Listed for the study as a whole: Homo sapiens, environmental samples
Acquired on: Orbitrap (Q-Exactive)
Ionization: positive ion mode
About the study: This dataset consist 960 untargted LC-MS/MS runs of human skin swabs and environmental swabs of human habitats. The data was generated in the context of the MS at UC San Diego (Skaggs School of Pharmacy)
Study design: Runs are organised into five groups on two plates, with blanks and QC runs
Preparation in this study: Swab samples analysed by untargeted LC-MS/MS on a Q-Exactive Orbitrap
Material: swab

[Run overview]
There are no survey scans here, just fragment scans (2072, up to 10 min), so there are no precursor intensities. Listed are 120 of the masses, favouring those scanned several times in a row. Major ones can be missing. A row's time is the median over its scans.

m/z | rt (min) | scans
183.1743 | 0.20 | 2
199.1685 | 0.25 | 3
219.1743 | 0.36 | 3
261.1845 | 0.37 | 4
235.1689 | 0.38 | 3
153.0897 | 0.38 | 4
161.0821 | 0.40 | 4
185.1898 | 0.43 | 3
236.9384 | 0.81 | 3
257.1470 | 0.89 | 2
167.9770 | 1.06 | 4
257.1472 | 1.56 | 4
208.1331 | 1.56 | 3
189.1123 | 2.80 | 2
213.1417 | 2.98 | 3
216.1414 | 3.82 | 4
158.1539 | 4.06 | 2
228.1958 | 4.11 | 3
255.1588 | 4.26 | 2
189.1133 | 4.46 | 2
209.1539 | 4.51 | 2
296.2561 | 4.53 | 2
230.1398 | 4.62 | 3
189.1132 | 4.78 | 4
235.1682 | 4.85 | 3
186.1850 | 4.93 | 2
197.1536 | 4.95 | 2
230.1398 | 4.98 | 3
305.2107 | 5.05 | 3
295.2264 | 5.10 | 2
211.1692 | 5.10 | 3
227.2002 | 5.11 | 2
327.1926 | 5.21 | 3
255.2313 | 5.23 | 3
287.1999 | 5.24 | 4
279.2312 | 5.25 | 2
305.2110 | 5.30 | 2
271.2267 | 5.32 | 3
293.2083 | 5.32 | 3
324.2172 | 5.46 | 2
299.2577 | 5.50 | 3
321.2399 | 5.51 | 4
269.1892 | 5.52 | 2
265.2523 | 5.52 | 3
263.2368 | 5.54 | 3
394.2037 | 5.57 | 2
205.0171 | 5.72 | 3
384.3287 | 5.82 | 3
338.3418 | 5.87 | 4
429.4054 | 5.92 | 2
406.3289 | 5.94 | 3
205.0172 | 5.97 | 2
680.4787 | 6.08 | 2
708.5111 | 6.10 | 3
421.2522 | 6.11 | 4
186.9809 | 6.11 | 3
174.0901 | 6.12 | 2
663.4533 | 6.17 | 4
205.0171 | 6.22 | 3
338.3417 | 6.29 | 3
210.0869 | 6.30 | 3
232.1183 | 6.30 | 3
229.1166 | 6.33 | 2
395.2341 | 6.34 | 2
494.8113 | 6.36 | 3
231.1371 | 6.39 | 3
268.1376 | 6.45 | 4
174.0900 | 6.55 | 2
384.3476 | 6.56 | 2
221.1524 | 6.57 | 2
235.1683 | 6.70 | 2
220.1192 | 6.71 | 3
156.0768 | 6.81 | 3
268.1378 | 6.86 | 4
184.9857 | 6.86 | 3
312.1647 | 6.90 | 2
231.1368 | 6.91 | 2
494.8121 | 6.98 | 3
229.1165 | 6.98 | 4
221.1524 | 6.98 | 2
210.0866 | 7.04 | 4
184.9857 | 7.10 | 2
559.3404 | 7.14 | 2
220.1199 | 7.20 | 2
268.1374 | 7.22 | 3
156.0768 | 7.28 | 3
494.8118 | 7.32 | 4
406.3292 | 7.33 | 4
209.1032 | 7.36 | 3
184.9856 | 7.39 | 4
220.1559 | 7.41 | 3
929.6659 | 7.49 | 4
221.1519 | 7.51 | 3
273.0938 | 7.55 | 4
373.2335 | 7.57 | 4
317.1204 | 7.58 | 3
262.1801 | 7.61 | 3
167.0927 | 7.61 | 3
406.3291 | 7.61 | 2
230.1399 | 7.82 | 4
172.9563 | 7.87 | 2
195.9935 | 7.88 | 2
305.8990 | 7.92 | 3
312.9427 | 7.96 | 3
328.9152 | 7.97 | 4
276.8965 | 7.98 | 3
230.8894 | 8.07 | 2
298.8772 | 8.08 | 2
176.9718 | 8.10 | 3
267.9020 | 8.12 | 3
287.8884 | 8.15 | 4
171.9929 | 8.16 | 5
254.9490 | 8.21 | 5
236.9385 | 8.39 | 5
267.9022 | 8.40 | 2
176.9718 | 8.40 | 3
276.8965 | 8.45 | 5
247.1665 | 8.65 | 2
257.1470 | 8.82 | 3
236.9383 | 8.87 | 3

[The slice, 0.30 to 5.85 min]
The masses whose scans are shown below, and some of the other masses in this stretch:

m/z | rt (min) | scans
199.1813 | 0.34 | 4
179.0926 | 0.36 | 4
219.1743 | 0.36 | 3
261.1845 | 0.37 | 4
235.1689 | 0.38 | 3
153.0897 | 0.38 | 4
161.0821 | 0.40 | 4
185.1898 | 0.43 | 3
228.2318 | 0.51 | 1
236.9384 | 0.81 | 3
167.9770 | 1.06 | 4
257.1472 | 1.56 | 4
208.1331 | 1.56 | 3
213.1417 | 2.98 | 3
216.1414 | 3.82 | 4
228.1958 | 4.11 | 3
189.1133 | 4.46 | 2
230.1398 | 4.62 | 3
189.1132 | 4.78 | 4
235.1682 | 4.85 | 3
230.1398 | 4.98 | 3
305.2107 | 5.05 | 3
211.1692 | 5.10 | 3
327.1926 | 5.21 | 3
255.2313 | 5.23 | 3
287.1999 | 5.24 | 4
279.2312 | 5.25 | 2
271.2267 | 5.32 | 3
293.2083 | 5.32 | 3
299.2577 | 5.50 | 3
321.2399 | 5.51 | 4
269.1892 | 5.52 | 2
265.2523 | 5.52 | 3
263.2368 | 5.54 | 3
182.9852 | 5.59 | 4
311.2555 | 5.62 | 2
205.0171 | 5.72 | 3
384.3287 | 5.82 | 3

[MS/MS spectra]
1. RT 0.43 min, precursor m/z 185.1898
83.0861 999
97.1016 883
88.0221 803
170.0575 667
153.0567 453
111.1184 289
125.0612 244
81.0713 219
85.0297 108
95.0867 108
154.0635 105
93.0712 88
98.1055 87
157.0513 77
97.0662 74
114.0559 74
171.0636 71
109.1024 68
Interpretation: Ion C12H25O+, likely [M+H]+ of C12H24O; structure open. Some main peaks are unassigned, so the spectrum may be mixed.

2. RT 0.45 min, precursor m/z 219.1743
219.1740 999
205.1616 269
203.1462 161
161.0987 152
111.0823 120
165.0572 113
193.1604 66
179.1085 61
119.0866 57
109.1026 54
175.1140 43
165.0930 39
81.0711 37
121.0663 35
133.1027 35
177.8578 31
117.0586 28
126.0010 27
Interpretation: Ion formula probably C15H23O+.

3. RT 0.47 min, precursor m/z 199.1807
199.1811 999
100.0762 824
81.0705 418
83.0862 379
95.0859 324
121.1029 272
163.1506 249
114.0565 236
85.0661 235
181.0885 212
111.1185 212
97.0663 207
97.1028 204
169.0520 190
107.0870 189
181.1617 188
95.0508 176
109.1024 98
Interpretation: Ion formula probably C11H23N2O+. Another ion of the same compound would help confirm this.

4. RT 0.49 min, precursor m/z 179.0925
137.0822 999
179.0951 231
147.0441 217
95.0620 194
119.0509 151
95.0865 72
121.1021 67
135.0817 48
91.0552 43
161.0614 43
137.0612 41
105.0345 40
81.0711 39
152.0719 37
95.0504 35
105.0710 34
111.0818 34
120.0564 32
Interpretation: Ion formula probably C8H11N4O+. A better scan would help confirm this.
Annotated peaks: m/z 137.0822 C6H9N4+ (loss of C2H2O); m/z 147.0441 C7H5N3O+•; m/z 179.0951 precursor

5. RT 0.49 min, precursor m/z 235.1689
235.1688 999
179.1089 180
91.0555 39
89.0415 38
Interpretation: The ion is C15H23O2+. A better scan would help confirm this.

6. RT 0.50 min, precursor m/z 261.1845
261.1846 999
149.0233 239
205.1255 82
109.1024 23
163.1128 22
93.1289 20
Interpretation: Small ions: 163.1128 C11H15O+, 109.1024 C8H13+.

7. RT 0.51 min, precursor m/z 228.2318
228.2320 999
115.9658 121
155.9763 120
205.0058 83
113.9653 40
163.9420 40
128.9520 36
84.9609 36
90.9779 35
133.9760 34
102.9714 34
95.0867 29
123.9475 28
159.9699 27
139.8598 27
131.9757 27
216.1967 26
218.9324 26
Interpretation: Ion formula probably C14H30NO+. A better scan would help confirm this.

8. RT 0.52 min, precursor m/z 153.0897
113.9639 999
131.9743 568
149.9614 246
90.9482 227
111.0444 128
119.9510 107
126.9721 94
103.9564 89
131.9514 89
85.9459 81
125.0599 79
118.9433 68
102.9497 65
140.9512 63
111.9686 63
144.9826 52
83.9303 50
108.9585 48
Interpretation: Likely inorganic or metal-containing ion.

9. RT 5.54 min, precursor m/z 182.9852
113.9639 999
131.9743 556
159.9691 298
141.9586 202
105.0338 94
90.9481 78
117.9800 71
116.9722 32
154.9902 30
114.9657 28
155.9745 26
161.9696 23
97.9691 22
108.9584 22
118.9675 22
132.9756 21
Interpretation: Likely inorganic or metal-containing ion.

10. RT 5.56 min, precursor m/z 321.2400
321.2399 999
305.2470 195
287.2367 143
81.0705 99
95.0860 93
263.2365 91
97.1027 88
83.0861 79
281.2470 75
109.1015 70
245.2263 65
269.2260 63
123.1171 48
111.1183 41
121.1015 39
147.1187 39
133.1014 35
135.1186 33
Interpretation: Ion C18H34NaO3+, likely [M+Na]+ of C18H34O3; structure open.

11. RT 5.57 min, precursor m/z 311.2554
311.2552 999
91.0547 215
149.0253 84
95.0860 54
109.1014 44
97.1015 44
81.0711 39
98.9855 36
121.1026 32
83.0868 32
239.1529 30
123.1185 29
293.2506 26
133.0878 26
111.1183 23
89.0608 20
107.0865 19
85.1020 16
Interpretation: Ion formula probably C17H36NaO3+.

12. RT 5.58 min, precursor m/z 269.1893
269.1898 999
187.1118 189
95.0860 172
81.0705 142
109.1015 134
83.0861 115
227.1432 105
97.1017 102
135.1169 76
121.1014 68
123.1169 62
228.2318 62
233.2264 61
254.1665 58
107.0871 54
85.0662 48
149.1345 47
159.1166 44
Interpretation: Ion formula probably C19H25O+. A better scan would help confirm this.
Annotated peaks: m/z 81.0705 C6H9+; m/z 83.0861 C6H11+; m/z 95.0860 C7H11+; m/z 97.1017 C7H13+; m/z 109.1015 C8H13+; m/z 121.1014 C9H13+; m/z 123.1169 C9H15+; m/z 135.1169 C10H15+; m/z 159.1166 C12H15+; m/z 187.1118 C13H15O+ (loss of C6H10); m/z 227.1432 C16H19O+ (loss of C3H6); m/z 254.1665 C18H22O+•; m/z 269.1898 precursor

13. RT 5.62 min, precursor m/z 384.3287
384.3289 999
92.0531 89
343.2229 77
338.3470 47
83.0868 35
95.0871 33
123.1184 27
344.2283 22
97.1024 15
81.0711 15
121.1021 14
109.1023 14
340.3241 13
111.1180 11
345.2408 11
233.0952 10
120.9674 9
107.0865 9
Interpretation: Small ions: 121.1021 C9H13+, 111.1180 C8H15+, 109.1023 C8H13+, 107.0865 C8H11+.

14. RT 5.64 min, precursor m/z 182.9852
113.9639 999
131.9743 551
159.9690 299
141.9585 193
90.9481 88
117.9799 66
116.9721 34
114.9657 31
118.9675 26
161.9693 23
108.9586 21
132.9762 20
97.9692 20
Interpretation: Likely inorganic or metal-containing ion.

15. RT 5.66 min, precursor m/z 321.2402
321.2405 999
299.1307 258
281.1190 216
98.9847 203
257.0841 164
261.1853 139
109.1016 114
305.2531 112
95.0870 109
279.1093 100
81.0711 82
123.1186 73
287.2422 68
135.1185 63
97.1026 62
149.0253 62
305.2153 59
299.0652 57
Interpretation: Ion formula probably C18H34NaO3+. A better scan would help confirm this.

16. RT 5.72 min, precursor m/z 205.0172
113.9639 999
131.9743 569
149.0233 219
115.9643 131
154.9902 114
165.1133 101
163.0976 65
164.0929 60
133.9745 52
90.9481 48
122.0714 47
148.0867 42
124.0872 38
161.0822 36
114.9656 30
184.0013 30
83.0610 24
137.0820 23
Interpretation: Likely iron adduct ion: FeC7H9N4+.

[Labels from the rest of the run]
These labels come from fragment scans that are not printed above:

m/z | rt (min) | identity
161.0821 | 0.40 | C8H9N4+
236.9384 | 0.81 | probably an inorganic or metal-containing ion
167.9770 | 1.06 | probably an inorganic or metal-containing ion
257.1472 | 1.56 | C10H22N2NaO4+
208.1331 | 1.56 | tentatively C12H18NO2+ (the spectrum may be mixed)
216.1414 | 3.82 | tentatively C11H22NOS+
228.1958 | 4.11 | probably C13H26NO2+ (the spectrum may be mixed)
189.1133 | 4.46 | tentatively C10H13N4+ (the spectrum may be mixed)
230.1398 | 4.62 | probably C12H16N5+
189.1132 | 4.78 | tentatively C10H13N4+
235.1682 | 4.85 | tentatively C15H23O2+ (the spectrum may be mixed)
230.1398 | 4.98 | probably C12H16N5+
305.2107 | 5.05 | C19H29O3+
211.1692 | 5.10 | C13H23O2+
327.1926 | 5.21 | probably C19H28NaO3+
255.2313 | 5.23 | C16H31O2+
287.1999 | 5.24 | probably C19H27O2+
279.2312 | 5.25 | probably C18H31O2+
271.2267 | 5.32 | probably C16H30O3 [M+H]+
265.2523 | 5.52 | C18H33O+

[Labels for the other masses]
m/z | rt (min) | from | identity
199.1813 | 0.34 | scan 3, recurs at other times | tentatively C11H23N2O+ (perhaps background, or a peak's tail)
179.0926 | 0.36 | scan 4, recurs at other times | tentatively C8H11N4O+ (perhaps background, or a peak's tail)
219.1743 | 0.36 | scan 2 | tentatively C15H23O+
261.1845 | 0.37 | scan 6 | unlabelled
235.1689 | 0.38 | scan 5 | probably C15H23O2+
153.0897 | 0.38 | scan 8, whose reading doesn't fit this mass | unlabelled
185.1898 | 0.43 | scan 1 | probably C12H24O [M+H]+ (the spectrum may be mixed)
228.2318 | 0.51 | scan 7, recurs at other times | tentatively C14H30NO+ (perhaps background, or a peak's tail)
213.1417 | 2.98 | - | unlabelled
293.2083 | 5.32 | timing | probably [M+Na]+ of the molecule that gives 271.2267 (C16H30O3)
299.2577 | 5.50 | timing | probably [M+H]+ of the molecule that gives 321.2399 (C18H34O3)
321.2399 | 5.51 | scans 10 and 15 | probably C18H34O3 [M+Na]+
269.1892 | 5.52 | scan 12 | tentatively C19H25O+
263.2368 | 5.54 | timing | probably [M+H-2H2O]+ of the molecule that gives 321.2399 (C18H34O3)
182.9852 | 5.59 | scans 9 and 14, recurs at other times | probably an inorganic or metal-containing ion (perhaps background, or a peak's tail)
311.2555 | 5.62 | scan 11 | tentatively C17H36NaO3+
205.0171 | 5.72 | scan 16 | probably an iron adduct ion
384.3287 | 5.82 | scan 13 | unlabelled

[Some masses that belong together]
- At 5.32 min, 2 masses probably come from one molecule, C16H30O3: 271.2267 [M+H]+ and 293.2083 [M+Na]+.
- At 5.51 min, 3 masses probably come from one molecule, C18H34O3: 321.2399 [M+Na]+, 299.2577 [M+H]+ and 263.2368 [M+H-2H2O]+.